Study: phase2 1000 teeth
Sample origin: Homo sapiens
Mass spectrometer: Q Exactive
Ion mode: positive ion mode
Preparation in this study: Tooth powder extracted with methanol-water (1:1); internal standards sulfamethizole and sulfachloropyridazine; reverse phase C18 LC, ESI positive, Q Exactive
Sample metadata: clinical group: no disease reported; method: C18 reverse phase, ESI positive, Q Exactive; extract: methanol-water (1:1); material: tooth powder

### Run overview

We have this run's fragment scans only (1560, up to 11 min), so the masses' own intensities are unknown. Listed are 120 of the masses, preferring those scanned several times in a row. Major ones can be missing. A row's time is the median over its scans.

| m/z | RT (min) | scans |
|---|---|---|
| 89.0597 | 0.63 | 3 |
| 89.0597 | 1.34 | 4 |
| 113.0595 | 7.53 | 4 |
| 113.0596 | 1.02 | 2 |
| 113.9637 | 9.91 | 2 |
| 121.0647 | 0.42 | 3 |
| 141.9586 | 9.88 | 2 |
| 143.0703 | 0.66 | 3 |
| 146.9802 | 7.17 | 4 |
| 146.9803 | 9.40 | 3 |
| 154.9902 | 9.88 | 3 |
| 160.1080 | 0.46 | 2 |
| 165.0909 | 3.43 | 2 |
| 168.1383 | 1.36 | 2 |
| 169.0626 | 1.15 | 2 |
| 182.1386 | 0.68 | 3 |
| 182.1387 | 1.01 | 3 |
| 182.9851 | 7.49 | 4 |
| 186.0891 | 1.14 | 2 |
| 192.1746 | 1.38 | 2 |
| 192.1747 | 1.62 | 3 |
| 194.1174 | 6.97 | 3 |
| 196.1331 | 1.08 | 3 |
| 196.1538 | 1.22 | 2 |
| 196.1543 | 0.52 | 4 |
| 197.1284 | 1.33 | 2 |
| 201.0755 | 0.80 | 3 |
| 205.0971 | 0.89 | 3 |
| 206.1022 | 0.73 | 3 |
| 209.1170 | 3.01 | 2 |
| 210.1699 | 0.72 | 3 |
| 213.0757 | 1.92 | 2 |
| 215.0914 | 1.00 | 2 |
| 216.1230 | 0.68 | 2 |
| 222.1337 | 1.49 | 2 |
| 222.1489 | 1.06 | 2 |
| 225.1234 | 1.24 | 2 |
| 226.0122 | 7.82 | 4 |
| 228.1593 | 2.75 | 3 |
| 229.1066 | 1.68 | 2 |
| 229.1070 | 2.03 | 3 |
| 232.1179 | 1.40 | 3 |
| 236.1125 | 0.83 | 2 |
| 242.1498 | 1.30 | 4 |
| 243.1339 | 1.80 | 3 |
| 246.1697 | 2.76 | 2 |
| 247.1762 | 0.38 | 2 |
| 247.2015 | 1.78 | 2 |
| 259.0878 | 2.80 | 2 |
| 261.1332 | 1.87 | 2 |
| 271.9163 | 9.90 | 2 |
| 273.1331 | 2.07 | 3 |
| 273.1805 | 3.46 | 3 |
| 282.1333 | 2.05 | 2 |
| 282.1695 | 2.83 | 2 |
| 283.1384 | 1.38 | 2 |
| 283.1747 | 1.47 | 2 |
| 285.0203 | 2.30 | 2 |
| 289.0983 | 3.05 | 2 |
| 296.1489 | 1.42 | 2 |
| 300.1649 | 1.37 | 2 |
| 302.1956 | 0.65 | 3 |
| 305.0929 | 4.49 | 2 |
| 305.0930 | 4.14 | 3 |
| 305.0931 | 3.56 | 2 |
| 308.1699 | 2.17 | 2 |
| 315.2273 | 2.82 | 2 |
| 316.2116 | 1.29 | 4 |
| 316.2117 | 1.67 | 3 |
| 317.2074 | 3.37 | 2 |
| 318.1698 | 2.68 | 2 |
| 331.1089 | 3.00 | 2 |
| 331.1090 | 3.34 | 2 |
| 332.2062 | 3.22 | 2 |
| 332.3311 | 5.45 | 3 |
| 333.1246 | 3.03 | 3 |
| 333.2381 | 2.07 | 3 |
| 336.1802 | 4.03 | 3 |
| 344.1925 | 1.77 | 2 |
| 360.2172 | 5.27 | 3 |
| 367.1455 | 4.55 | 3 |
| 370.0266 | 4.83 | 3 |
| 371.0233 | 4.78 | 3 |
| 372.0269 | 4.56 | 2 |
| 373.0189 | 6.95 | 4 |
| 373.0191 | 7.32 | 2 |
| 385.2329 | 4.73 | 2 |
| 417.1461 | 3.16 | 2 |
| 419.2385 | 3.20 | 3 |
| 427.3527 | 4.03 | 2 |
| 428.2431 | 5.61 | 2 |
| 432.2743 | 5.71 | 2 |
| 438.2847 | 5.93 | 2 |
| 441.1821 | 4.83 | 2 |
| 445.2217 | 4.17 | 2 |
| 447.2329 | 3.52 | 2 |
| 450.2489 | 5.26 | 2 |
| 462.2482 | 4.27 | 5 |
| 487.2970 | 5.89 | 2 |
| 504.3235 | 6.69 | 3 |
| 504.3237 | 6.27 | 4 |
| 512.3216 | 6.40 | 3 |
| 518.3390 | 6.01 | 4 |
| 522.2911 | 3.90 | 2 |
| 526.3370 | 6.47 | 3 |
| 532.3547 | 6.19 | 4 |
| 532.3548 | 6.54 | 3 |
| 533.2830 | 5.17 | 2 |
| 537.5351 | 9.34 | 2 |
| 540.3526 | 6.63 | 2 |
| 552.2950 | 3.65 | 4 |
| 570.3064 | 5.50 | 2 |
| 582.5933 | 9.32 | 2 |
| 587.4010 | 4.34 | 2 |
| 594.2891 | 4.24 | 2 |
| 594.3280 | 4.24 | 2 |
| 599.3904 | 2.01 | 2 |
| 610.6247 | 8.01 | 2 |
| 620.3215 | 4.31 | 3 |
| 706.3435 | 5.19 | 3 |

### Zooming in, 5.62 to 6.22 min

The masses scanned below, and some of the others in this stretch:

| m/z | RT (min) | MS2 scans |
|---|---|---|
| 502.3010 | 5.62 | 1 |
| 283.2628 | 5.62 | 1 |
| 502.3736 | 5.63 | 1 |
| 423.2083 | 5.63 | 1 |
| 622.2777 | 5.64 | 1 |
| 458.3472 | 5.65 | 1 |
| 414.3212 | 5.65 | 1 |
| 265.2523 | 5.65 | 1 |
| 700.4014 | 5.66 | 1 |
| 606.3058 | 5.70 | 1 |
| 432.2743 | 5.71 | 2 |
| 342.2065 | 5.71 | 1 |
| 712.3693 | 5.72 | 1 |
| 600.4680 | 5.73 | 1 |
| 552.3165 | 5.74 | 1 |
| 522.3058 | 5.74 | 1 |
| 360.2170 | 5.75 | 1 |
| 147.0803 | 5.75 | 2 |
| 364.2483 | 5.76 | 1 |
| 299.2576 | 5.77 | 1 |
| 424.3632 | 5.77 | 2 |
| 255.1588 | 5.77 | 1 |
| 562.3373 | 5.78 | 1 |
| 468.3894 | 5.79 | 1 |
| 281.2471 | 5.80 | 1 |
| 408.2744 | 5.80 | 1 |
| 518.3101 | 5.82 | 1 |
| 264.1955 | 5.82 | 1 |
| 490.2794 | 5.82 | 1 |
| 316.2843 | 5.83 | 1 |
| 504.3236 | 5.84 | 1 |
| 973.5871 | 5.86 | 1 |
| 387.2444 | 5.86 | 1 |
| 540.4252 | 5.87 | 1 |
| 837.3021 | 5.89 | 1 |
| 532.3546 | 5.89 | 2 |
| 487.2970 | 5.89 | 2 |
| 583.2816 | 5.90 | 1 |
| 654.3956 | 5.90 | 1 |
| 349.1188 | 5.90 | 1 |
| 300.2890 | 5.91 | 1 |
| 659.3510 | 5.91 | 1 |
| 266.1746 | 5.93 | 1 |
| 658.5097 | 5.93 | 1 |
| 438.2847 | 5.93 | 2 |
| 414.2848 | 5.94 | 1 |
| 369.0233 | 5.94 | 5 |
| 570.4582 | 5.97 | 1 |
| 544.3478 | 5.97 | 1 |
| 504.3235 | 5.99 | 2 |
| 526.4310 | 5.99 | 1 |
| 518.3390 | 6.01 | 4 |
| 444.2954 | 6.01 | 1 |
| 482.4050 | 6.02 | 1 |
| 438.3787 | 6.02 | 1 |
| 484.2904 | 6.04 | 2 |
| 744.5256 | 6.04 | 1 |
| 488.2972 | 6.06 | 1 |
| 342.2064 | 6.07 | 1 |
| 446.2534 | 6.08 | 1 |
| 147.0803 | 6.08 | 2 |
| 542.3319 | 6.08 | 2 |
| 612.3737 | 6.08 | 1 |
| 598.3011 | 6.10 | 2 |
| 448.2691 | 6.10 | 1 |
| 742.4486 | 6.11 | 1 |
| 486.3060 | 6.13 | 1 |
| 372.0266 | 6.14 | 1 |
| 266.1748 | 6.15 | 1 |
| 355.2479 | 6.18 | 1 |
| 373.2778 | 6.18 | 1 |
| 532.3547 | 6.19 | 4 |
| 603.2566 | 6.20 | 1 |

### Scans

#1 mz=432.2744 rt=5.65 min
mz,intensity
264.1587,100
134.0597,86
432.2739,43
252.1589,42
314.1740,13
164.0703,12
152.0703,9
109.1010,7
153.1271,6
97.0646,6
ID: Ion formula C25H38NO5+; adduct and structure open. Confidence 0.97.
Peak formulas, by exact mass: 97.0646 C6H9O+; 109.1010 C8H13+; 134.0597 C8H8NO+; 152.0703 C8H10NO2+; 153.1271 C10H17O+; 164.0703 C9H10NO2+; 252.1589 C14H22NO3+; 264.1587 C15H22NO3+; 314.1740 C19H24NO3+; 432.2739 precursor

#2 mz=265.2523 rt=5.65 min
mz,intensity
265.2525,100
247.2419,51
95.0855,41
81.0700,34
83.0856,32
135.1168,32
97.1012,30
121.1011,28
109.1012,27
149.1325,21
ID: Ion formula C18H33O+; adduct and structure open. Confidence 1.00. Likely class: Fatty Acyls.
Peak formulas, by exact mass: 81.0700 C6H9+; 83.0856 C6H11+; 95.0855 C7H11+; 97.1012 C7H13+; 109.1012 C8H13+; 121.1011 C9H13+; 135.1168 C10H15+; 149.1325 C11H17+; 247.2419 C18H31+ loss of H2O; 265.2525 precursor

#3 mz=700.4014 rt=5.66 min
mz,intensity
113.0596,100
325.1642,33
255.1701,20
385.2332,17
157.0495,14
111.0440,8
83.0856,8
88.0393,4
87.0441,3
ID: By mass alone: 157.0495 C7H9O4+, 113.0596 C6H9O2+, 111.0440 C6H7O2+, 83.0856 C6H11+. Tentative formulas, best first: C34H58N3O12+ 0.27.

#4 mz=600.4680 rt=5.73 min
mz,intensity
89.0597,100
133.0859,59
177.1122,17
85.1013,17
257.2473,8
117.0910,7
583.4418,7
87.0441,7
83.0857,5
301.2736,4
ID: Likely formula C30H62O10 ([M+NH4]+, ion C30H66NO10+). Confidence 0.96. Likely class: Organooxygen compounds.
Ranked candidates for C30H62O10 [M+NH4]+: CCCCCCCCCCOCC(C)OCC(C)OCCOCCOCCOCCOCCOCCOCCO (51%); Polidocanol, CCCCCCCCCCCCOCCOCCOCCOCCOCCOCCOCCOCCOCCO (3%); something else (46%)
Peak formulas, by exact mass: 83.0857 C6H11+; 85.1013 C6H13+; 87.0441 C4H7O2+; 89.0597 C4H9O2+; 117.0910 C6H13O2+; 133.0859 C6H13O3+; 177.1122 C8H17O4+; 257.2473 C16H33O2+; 301.2736 C18H37O3+; 583.4418 C30H63O10+ loss of NH3

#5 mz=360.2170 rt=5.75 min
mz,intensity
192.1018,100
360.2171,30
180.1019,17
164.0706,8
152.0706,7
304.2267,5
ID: Ion formula C21H30NO4+; adduct and structure open. Confidence 1.00.
Peak formulas, by exact mass: 152.0706 C8H10NO2+; 164.0706 C9H10NO2+; 180.1019 C10H14NO2+; 192.1018 C11H14NO2+; 304.2267 C19H30NO2+ loss of C2O2; 360.2171 precursor

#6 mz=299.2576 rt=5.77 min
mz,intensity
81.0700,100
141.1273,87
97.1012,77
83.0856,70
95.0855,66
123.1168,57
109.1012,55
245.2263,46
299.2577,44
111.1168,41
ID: Ion formula C18H35O3+; adduct and structure open. Confidence 1.00.
Peak formulas, by exact mass: 81.0700 C6H9+; 83.0856 C6H11+; 95.0855 C7H11+; 97.1012 C7H13+; 109.1012 C8H13+; 111.1168 C8H15+; 123.1168 C9H15+; 141.1273 C9H17O+; 245.2263 C18H29+ loss of 3 H2O; 299.2577 precursor

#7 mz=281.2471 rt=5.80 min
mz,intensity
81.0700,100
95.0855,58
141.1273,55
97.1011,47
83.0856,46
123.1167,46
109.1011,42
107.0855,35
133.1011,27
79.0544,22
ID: Ion formula C18H33O2+; adduct and structure open. Confidence 1.00.
Peak formulas, by exact mass: 79.0544 C6H7+; 81.0700 C6H9+; 83.0856 C6H11+; 95.0855 C7H11+; 97.1011 C7H13+; 107.0855 C8H11+; 109.1011 C8H13+; 123.1167 C9H15+; 133.1011 C10H13+; 141.1273 C9H17O+

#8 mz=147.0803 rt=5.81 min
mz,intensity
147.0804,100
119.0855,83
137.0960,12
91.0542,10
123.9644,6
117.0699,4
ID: Ion formula C10H11O+; adduct and structure open. Confidence 1.00.
Peak formulas, by exact mass: 91.0542 C7H7+ loss of C3H4O; 117.0699 C9H9+ loss of CH2O; 119.0855 C9H11+ loss of CO; 147.0804 precursor

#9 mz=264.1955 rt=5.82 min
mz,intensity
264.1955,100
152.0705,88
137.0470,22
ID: Likely formula C16H25NO2 ([M+H]+, ion C16H26NO2+). Confidence 0.99. Likely class: Benzene and substituted derivatives.
Peak formulas, by exact mass: 137.0470 C7H7NO2+•; 152.0705 C8H10NO2+; 264.1955 precursor

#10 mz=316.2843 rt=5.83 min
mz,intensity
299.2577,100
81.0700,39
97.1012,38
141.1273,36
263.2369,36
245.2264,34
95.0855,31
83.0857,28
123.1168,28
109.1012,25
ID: Ion formula C18H38NO3+; adduct and structure open. Confidence 1.00. Likely class: Fatty Acyls.
Peak formulas, by exact mass: 81.0700 C6H9+; 83.0857 C6H11+; 95.0855 C7H11+; 97.1012 C7H13+; 109.1012 C8H13+; 123.1168 C9H15+; 141.1273 C9H17O+; 245.2264 C18H29+; 263.2369 C18H31O+ loss of 2 H2O + NH3; 299.2577 C18H35O3+ loss of NH3

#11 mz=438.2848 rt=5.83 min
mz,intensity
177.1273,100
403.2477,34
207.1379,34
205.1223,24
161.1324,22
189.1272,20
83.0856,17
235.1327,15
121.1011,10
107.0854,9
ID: Likely formula C24H36O6 ([M+NH4]+, ion C24H40NO6+). Confidence 0.98.
Peak formulas, by exact mass: 83.0856 C6H11+; 107.0854 C8H11+; 121.1011 C9H13+; 161.1324 C12H17+; 177.1273 C12H17O+; 189.1272 C13H17O+; 205.1223 C13H17O2+; 207.1379 C13H19O2+; 235.1327 C14H19O3+; 403.2477 C24H35O5+ loss of H2O + NH3

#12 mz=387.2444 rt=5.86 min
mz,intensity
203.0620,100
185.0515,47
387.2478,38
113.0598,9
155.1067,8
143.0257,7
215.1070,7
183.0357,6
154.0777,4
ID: By mass alone: 155.1067 C9H15O2+, 113.0598 C6H9O2+. Tentative formulas, best first: C24H36O2P+ 0.19.

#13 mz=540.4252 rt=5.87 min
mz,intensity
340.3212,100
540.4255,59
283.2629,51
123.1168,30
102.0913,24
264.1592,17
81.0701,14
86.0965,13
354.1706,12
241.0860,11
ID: Likely formula C31H57NO6 ([M+H]+, ion C31H58NO6+). Confidence 0.92. Likely class: Fatty Acyls.
Ranked candidates for C31H57NO6 [M+H]+: CCCCCCCCCCCCCCCC(=O)OCCN1C(C)(C)CC(OC(=O)CCC(=O)O)CC1(C)C (in silico) (23%); something else (77%)
Peak formulas, by exact mass: 81.0701 C6H9+; 86.0965 C5H12N+; 102.0913 C5H12NO+; 123.1168 C9H15+; 264.1592 C15H22NO3+; 283.2629 C18H35O2+; 340.3212 C21H42NO2+; 540.4255 precursor

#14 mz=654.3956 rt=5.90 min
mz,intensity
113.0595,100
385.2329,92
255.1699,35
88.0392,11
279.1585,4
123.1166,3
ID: Best ion formula, uncertain: C33H56N3O10+. Confidence 0.80.
Peak formulas, by exact mass: 88.0392 C3H6NO2+; 113.0595 C6H9O2+; 255.1699 C13H23N2O3+; 279.1585 C16H23O4+; 385.2329 C19H33N2O6+

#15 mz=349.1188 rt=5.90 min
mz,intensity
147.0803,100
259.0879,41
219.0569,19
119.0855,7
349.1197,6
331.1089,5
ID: By mass alone: 119.0855 C9H11+. Tentative formulas, best first: C19H22ClO4+ 0.19.

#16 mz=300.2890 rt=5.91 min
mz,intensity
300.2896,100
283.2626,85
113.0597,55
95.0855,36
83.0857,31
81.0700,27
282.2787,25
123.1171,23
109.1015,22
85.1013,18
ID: Likely Palmitoylethanolamide, CCCCCCCCCCCCCCCC(=O)NCCO or a close isomer (C18H37NO2, [M+H]+). Confidence 0.71. Likely class: Organonitrogen compounds.
Peak formulas, by exact mass: 81.0700 C6H9+; 83.0857 C6H11+; 85.1013 C6H13+; 95.0855 C7H11+; 109.1015 C8H13+; 113.0597 C6H9O2+; 123.1171 C9H15+; 282.2787 C18H36NO+ loss of H2O; 283.2626 C18H35O2+ loss of NH3; 300.2896 precursor

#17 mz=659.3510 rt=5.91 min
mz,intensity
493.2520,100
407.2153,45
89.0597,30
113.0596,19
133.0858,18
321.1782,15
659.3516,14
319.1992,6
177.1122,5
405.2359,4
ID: Likely formula C33H52N2O10 ([M+Na]+, ion C33H52N2NaO10+). Confidence 0.84.
Peak formulas, by exact mass: 89.0597 C4H9O2+; 113.0596 C6H9O2+; 133.0858 C6H13O3+; 177.1122 C8H17O4+; 319.1992 C16H28N2NaO3+; 321.1782 C15H26N2NaO4+; 405.2359 C20H34N2NaO5+; 407.2153 C19H32N2NaO6+; 493.2520 C23H38N2NaO8+; 659.3516 precursor

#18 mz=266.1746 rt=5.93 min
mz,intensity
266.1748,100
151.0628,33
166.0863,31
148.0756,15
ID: Likely formula C15H23NO3 ([M+H]+, ion C15H24NO3+). Confidence 1.00. Likely class: Benzene and substituted derivatives.
Ranked candidates for C15H23NO3 [M+H]+: 2-butoxyethyl 4-(dimethylamino)benzoate, CCCCOCCOC(=O)c1ccc(N(C)C)cc1 (46%); 6-hydroxyhexyl 4-(dimethylamino)benzoate, CN(C)c1ccc(C(=O)OCCCCCCO)cc1 (23%); something else (31%)
Peak formulas, by exact mass: 148.0756 C9H10NO+; 151.0628 C8H9NO2+•; 166.0863 C9H12NO2+; 266.1748 precursor

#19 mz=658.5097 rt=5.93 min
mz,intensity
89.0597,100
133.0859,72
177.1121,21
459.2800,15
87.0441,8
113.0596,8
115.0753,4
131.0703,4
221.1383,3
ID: Likely formula C33H68O11 ([M+NH4]+, ion C33H72NO11+). Confidence 0.78. Likely class: Organooxygen compounds.
Ranked candidates for C33H68O11 [M+NH4]+: C13-Alcohol-10-ethoxylate, CCCCCCCCCCCCCOCCOCCOCCOCCOCCOCCOCCOCCOCCOCCO (23%); CCCCCCCCCCCC(C)OCCOCCOCCOCCOCCOCCOCCOCCOCCOCCO (20%); CC(C)CCCCCCCCCCOCCOCCOCCOCCOCCOCCOCCOCCOCCOCCO (5%); something else (52%)
Peak formulas, by exact mass: 87.0441 C4H7O2+; 89.0597 C4H9O2+; 113.0596 C6H9O2+; 115.0753 C6H11O2+; 133.0859 C6H13O3+; 177.1121 C8H17O4+; 459.2800 C20H43O11+

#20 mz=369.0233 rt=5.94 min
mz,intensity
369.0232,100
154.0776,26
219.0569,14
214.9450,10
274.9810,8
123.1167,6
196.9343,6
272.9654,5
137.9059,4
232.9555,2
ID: Likely inorganic or metal-containing ion. A better scan would help confirm this. Confidence 0.78.

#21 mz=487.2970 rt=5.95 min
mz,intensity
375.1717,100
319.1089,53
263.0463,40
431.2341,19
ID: Tentatively CC(C)(C)c1cc2c(c(C(C)(C)C)c1)OP(=O)(O)Oc1c(cc(C(C)(C)C)cc1C(C)(C)C)C2 (C29H43O4P, [M+H]+). Confidence 0.54. Likely class: Organic phosphoric acids and derivatives.
Ranked candidates for C29H43O4P [M+H]+: CC(C)(C)c1cc2c(c(C(C)(C)C)c1)OP(=O)(O)Oc1c(cc(C(C)(C)C)cc1C(C)(C)C)C2 (54%); CC(C)(C)c1ccc2c(C(C)(C)C)c1Cc1c(C(C)(C)C)ccc(c1C(C)(C)C)OP(=O)(O)O2 (4%); COP1(=O)Oc2c(cc(C(C)(C)C)cc2C(C)(C)C)-c2cc(C(C)(C)C)cc(C(C)(C)C)c2O1 (4%); CC(C)(C)c1cc2c(c(C(C)(C)C)c1)Cc1c(cc(C(C)(C)C)cc1C(C)(C)C)OP(=O)(O)O2 (4%); something else (34%)
Peak formulas, by exact mass: 263.0463 C13H12O4P+; 319.1089 C17H20O4P+; 375.1717 C21H28O4P+; 431.2341 C25H36O4P+ loss of C4H8

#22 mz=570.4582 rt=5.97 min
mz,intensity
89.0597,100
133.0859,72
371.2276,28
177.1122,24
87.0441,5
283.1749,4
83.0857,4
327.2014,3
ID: Likely formula C29H60O9 ([M+NH4]+, ion C29H64NO9+). Confidence 0.96. Likely class: Organooxygen compounds.
Ranked candidates for C29H60O9 [M+NH4]+: CCCCCCCCCCCC(C)OCCOCCOCCOCCOCCOCCOCCOCCO (26%); CCCCCCCCCCCCCOCCOCCOCCOCCOCCOCCOCCOCCO (14%); CCCCCCCCCCC(CC)OCCOCCOCCOCCOCCOCCOCCOCCO (in silico) (4%); CCCCCCC(CCCCCC)OCCOCCOCCOCCOCCOCCOCCOCCO (in silico) (3%); something else (53%)
Peak formulas, by exact mass: 87.0441 C4H7O2+; 89.0597 C4H9O2+; 133.0859 C6H13O3+; 177.1122 C8H17O4+; 283.1749 C12H27O7+; 371.2276 C16H35O9+

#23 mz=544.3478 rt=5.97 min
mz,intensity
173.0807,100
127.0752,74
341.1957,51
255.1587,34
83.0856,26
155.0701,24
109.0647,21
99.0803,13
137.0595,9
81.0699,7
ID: Best ion formula, uncertain: C28H50NO9+. Confidence 0.51.
Peak formulas, by exact mass: 81.0699 C6H9+; 83.0856 C6H11+; 99.0803 C6H11O+; 109.0647 C7H9O+; 127.0752 C7H11O2+; 137.0595 C8H9O2+; 155.0701 C8H11O3+; 173.0807 C8H13O4+; 255.1587 C14H23O4+; 341.1957 C18H29O6+

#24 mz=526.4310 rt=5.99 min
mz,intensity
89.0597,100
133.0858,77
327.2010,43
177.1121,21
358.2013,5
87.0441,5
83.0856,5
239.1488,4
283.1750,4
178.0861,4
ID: Likely formula C27H56O8 ([M+NH4]+, ion C27H60NO8+). Confidence 0.99. Likely class: Organooxygen compounds.
Ranked candidates for C27H56O8 [M+NH4]+: CCCCCCCCCCCCCOCCOCCOCCOCCOCCOCCOCCO (19%); CCCCCCCCCCCC(C)OCCOCCOCCOCCOCCOCCOCCO (in silico) (10%); something else (71%)
Peak formulas, by exact mass: 83.0856 C6H11+; 87.0441 C4H7O2+; 239.1488 C10H23O6+; 283.1750 C12H27O7+; 327.2010 C14H31O8+

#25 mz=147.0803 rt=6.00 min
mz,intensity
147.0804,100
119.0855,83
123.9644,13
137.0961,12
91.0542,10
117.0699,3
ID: Ion formula C10H11O+; adduct and structure open. Confidence 1.00. Likely class: Benzene and substituted derivatives.
Peak formulas, by exact mass: 91.0542 C7H7+ loss of C3H4O; 119.0855 C9H11+ loss of CO; 147.0804 precursor

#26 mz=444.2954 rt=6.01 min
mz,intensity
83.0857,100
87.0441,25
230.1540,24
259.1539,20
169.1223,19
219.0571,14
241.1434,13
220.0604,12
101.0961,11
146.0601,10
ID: Tentative formulas, best first: C23H42NO7+ 0.81. Top candidate: [M+NH4]+ of C23H38O7. Assuming C23H42NO7+: fragment formulas: 259.1539 C13H23O5+, 241.1434 C13H21O4+, 230.1540 C15H20NO+, 220.0604 C11H10NO4+, 169.1223 C10H17O2+, 101.0961 C6H13O+, 87.0441 C4H7O2+, 83.0857 C6H11+.

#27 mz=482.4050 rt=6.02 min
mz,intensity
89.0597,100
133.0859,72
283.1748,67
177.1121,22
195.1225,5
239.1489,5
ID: Likely formula C25H52O7 ([M+NH4]+, ion C25H56NO7+). Confidence 0.89.
Ranked candidates for C25H52O7 [M+NH4]+: CCCCCCCCCCCCCOCCOCCOCCOCCOCCOCCO (27%); CCCCCCCCCCCC(C)OCCOCCOCCOCCOCCOCCO (in silico) (8%); something else (65%)
Peak formulas, by exact mass: 195.1225 C8H19O5+; 239.1489 C10H23O6+; 283.1748 C12H27O7+

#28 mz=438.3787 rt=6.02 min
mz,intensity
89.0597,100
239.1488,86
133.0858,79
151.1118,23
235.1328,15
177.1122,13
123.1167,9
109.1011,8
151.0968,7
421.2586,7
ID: Likely formula C23H48O6 ([M+NH4]+, ion C23H52NO6+). Confidence 0.93. Likely class: Organooxygen compounds.
Ranked candidates for C23H48O6 [M+NH4]+: 2-[2-[2-[2-(2-tridecoxyethoxy)ethoxy]ethoxy]ethoxy]ethanol, CCCCCCCCCCCCCOCCOCCOCCOCCOCCO (22%); CCCCCCCCCCCC(C)OCCOCCOCCOCCOCCO (in silico) (5%); something else (73%)
Peak formulas, by exact mass: 109.1011 C8H13+; 123.1167 C9H15+; 151.0968 C6H15O4+; 151.1118 C10H15O+; 239.1488 C10H23O6+

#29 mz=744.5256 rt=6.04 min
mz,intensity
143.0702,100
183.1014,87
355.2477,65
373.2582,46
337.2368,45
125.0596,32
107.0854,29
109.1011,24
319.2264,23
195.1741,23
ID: Ion formula C40H74NO11+; adduct and structure open. Confidence 0.97.
Peak formulas, by exact mass: 107.0854 C8H11+; 109.1011 C8H13+; 125.0596 C7H9O2+; 143.0702 C7H11O3+; 183.1014 C10H15O3+; 195.1741 C13H23O+; 319.2264 C20H31O3+; 337.2368 C20H33O4+; 355.2477 C20H35O5+; 373.2582 C20H37O6+

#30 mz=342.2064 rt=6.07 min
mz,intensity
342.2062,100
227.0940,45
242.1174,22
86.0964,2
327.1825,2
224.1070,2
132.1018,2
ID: Best ion formula, uncertain: C21H28NO3+. Confidence 0.81.
Peak formulas, by exact mass: 86.0964 C5H12N+; 224.1070 C15H14NO+; 227.0940 C14H13NO2+•; 242.1174 C15H16NO2+; 342.2062 precursor

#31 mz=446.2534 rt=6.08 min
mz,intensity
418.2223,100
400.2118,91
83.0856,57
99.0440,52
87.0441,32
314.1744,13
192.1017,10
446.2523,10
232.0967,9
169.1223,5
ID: Likely formula C25H35NO6 ([M+H]+, ion C25H36NO6+). Confidence 0.89. Likely class: Benzene and substituted derivatives.
Peak formulas, by exact mass: 83.0856 C6H11+; 87.0441 C4H7O2+; 99.0440 C5H7O2+; 169.1223 C10H17O2+; 192.1017 C11H14NO2+; 232.0967 C13H14NO3+; 314.1744 C19H24NO3+; 400.2118 C23H30NO5+ loss of C2H6O; 418.2223 C23H32NO6+ loss of C2H4; 446.2523 precursor

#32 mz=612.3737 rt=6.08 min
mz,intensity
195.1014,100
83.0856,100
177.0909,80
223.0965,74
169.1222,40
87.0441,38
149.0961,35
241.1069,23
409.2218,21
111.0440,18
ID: Best ion formula, uncertain: C32H54NO10+. Confidence 0.75.
Peak formulas, by exact mass: 83.0856 C6H11+; 87.0441 C4H7O2+; 111.0440 C6H7O2+; 149.0961 C10H13O+; 169.1222 C10H17O2+; 177.0909 C11H13O2+; 195.1014 C11H15O3+; 223.0965 C12H15O4+; 241.1069 C12H17O5+; 409.2218 C22H33O7+

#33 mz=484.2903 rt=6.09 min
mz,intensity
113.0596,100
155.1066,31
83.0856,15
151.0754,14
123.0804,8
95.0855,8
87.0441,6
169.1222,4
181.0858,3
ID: Best ion formula, uncertain: C25H42NO8+. Confidence 0.74.
Peak formulas, by exact mass: 83.0856 C6H11+; 87.0441 C4H7O2+; 95.0855 C7H11+; 113.0596 C6H9O2+; 123.0804 C8H11O+; 151.0754 C9H11O2+; 155.1066 C9H15O2+; 169.1222 C10H17O2+

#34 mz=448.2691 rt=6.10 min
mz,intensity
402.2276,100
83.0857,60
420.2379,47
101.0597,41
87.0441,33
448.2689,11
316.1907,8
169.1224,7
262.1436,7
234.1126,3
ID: Ion formula C25H38NO6+; adduct and structure open. Confidence 0.93.
Peak formulas, by exact mass: 83.0857 C6H11+; 87.0441 C4H7O2+; 101.0597 C5H9O2+; 169.1224 C10H17O2+; 262.1436 C15H20NO3+; 316.1907 C19H26NO3+; 402.2276 C23H32NO5+ loss of C2H6O; 420.2379 C23H34NO6+ loss of C2H4; 448.2689 precursor

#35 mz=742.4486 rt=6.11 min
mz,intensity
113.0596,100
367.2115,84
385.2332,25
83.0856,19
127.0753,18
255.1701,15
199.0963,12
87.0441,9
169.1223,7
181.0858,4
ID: By mass alone: 169.1223 C10H17O2+, 127.0753 C7H11O2+, 113.0596 C6H9O2+, 87.0441 C4H7O2+, 83.0856 C6H11+. Tentative formulas, best first: C37H64N3O12+ 0.23.

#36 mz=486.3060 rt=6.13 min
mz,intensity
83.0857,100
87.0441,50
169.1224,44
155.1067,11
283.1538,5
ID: Best ion formula, uncertain: C25H44NO8+. Confidence 0.59.
Peak formulas, by exact mass: 83.0857 C6H11+; 87.0441 C4H7O2+; 155.1067 C9H15O2+; 169.1224 C10H17O2+; 283.1538 C15H23O5+

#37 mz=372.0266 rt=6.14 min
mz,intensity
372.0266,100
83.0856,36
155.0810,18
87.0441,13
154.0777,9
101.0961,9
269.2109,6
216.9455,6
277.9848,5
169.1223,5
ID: Likely inorganic or metal-containing ion. A better scan would help confirm this. Confidence 0.78.

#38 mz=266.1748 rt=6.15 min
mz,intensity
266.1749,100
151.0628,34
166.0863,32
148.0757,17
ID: Likely formula C15H23NO3 ([M+H]+, ion C15H24NO3+). Confidence 1.00. Likely class: Benzene and substituted derivatives.
Ranked candidates for C15H23NO3 [M+H]+: 2-butoxyethyl 4-(dimethylamino)benzoate, CCCCOCCOC(=O)c1ccc(N(C)C)cc1 (46%); 6-hydroxyhexyl 4-(dimethylamino)benzoate, CN(C)c1ccc(C(=O)OCCCCCCO)cc1 (23%); something else (31%)
Peak formulas, by exact mass: 148.0757 C9H10NO+; 151.0628 C8H9NO2+•; 166.0863 C9H12NO2+; 266.1749 precursor

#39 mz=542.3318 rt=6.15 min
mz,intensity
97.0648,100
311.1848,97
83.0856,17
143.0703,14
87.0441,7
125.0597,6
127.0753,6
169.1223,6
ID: Best ion formula, uncertain: C28H48NO9+. Confidence 0.53.
Peak formulas, by exact mass: 83.0856 C6H11+; 87.0441 C4H7O2+; 97.0648 C6H9O+; 125.0597 C7H9O2+; 127.0753 C7H11O2+; 143.0703 C7H11O3+; 169.1223 C10H17O2+; 311.1848 C17H27O5+

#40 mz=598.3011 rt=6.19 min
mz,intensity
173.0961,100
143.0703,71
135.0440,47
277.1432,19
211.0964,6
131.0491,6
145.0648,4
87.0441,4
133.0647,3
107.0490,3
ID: Tentatively C=C(C)C(=O)OCC(O)COc1ccc(C(C)(C)c2ccc(OCC(COC(=O)C(=C)C)OC(=O)C(=C)C)cc2)cc1 (C33H40O9, [M+NH4]+). Confidence 0.67. Likely class: Benzene and substituted derivatives.
Ranked candidates for C33H40O9 [M+NH4]+: C=C(C)C(=O)OCC(O)COc1ccc(C(C)(C)c2ccc(OCC(COC(=O)C(=C)C)OC(=O)C(=C)C)cc2)cc1 (67%); C=C(C)OC(=O)CC(O)COc1ccc(C(C)(C)c2ccc(OCC(COC(=O)C(=C)C)OC(=O)C(=C)C)cc2)cc1 (5%); something else (28%)
Peak formulas, by exact mass: 131.0491 C9H7O+; 135.0440 C8H7O2+; 143.0703 C7H11O3+; 173.0961 C12H13O+; 211.0964 C11H15O4+; 277.1432 C16H21O4+

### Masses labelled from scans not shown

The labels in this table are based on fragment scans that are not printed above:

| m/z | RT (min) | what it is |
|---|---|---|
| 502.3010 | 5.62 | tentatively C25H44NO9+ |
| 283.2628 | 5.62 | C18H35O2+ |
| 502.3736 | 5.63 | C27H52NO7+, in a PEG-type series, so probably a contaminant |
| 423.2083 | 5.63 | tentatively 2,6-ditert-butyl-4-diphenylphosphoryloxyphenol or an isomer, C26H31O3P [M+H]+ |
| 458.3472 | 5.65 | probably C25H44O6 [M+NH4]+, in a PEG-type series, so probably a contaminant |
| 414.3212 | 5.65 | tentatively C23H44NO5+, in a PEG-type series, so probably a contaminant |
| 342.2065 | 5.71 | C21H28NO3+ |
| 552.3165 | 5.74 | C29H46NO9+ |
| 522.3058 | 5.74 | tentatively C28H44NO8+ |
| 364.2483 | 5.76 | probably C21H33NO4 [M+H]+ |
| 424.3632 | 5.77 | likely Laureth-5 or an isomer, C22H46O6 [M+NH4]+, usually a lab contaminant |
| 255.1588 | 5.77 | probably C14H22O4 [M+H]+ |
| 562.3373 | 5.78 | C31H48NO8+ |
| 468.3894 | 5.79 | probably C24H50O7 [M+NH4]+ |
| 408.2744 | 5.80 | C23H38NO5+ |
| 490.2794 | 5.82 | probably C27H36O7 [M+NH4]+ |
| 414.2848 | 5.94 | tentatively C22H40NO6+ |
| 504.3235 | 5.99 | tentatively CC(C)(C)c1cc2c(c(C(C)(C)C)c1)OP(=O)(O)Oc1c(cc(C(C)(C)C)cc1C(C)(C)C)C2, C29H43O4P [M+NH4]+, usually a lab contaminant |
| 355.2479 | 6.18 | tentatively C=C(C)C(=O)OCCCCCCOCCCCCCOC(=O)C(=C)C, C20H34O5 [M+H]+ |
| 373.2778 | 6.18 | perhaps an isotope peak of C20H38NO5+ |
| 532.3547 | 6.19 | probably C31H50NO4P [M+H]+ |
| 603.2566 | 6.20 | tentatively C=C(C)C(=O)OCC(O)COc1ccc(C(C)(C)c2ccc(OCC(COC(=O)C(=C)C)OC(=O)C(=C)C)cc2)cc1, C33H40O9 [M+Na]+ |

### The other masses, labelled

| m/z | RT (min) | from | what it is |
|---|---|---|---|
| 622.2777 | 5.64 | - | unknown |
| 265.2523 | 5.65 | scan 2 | C18H33O+ |
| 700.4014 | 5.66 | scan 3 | unknown |
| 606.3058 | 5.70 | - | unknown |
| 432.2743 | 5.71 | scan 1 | C25H38NO5+ |
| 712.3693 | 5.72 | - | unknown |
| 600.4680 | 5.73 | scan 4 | probably C30H62O10 [M+NH4]+ |
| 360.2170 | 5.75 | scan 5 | C21H30NO4+ |
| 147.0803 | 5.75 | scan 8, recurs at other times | C10H11O+ (perhaps background, or a peak's tail) |
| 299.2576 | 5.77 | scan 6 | C18H35O3+ |
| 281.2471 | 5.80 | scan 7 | C18H33O2+ |
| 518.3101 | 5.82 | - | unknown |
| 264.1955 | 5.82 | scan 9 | probably C16H25NO2 [M+H]+ |
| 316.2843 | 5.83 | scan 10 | C18H38NO3+ |
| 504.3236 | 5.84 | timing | probably [M+NH4]+ of the molecule that gives 487.2970 (C29H43O4P), usually a lab contaminant |
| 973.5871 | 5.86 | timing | probably [2M+H]+ of the molecule that gives 487.2970 (C29H43O4P), usually a lab contaminant |
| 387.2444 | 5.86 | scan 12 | unknown |
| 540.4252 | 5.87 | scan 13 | probably C31H57NO6 [M+H]+ |
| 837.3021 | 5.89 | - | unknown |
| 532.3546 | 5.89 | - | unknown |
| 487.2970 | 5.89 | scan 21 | tentatively CC(C)(C)c1cc2c(c(C(C)(C)C)c1)OP(=O)(O)Oc1c(cc(C(C)(C)C)cc1C(C)(C)C)C2, C29H43O4P [M+H]+, usually a lab contaminant |
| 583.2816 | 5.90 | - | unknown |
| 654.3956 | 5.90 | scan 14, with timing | probably [M+NH4]+ of the molecule that gives 659.3510 (C33H52N2O10) |
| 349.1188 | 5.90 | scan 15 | unknown |
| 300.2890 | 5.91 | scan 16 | likely Palmitoylethanolamide or an isomer, C18H37NO2 [M+H]+ |
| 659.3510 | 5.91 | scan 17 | probably C33H52N2O10 [M+Na]+ |
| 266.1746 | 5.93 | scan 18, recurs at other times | probably C15H23NO3 [M+H]+ (perhaps background, or a peak's tail) |
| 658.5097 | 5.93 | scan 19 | probably C33H68O11 [M+NH4]+ |
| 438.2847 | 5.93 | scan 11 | probably C24H36O6 [M+NH4]+ |
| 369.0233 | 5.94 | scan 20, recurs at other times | probably an inorganic or metal-containing ion (perhaps background, or a peak's tail) |
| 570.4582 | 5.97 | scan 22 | probably C29H60O9 [M+NH4]+ |
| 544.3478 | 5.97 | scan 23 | tentatively C28H50NO9+ |
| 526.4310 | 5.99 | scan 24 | probably C27H56O8 [M+NH4]+ |
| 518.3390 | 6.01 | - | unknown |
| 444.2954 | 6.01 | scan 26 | unknown |
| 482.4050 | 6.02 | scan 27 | probably C25H52O7 [M+NH4]+ |
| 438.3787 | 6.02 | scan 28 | probably C23H48O6 [M+NH4]+ |
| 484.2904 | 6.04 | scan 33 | tentatively C25H42NO8+ |
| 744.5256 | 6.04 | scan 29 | C40H74NO11+ |
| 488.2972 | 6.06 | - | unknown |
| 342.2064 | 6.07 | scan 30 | tentatively C21H28NO3+ |
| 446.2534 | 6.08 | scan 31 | probably C25H35NO6 [M+H]+ |
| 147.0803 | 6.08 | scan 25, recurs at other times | C10H11O+ (perhaps background, or a peak's tail) |
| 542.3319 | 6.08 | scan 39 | tentatively C28H48NO9+ |
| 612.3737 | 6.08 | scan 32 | tentatively C32H54NO10+ |
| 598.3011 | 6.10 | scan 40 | tentatively C=C(C)C(=O)OCC(O)COc1ccc(C(C)(C)c2ccc(OCC(COC(=O)C(=C)C)OC(=O)C(=C)C)cc2)cc1, C33H40O9 [M+NH4]+ |
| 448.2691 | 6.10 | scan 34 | C25H38NO6+ |
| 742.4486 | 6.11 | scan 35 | unknown |
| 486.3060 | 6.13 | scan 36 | tentatively C25H44NO8+ |
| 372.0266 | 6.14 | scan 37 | probably an inorganic or metal-containing ion |
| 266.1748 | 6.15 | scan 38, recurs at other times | probably C15H23NO3 [M+H]+ (perhaps background, or a peak's tail) |

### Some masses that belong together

- At 5.89 min, 3 masses probably come from one molecule, tentatively CC(C)(C)c1cc2c(c(C(C)(C)C)c1)OP(=O)(O)Oc1c(cc(C(C)(C)C)cc1C(C)(C)C)C2 (C29H43O4P), usually a lab contaminant: 487.2970 [M+H]+, 504.3236 [M+NH4]+ and 973.5871 [2M+H]+.
- At 5.91 min, 2 masses probably come from one molecule, C33H52N2O10: 659.3510 [M+Na]+ and 654.3956 [M+NH4]+.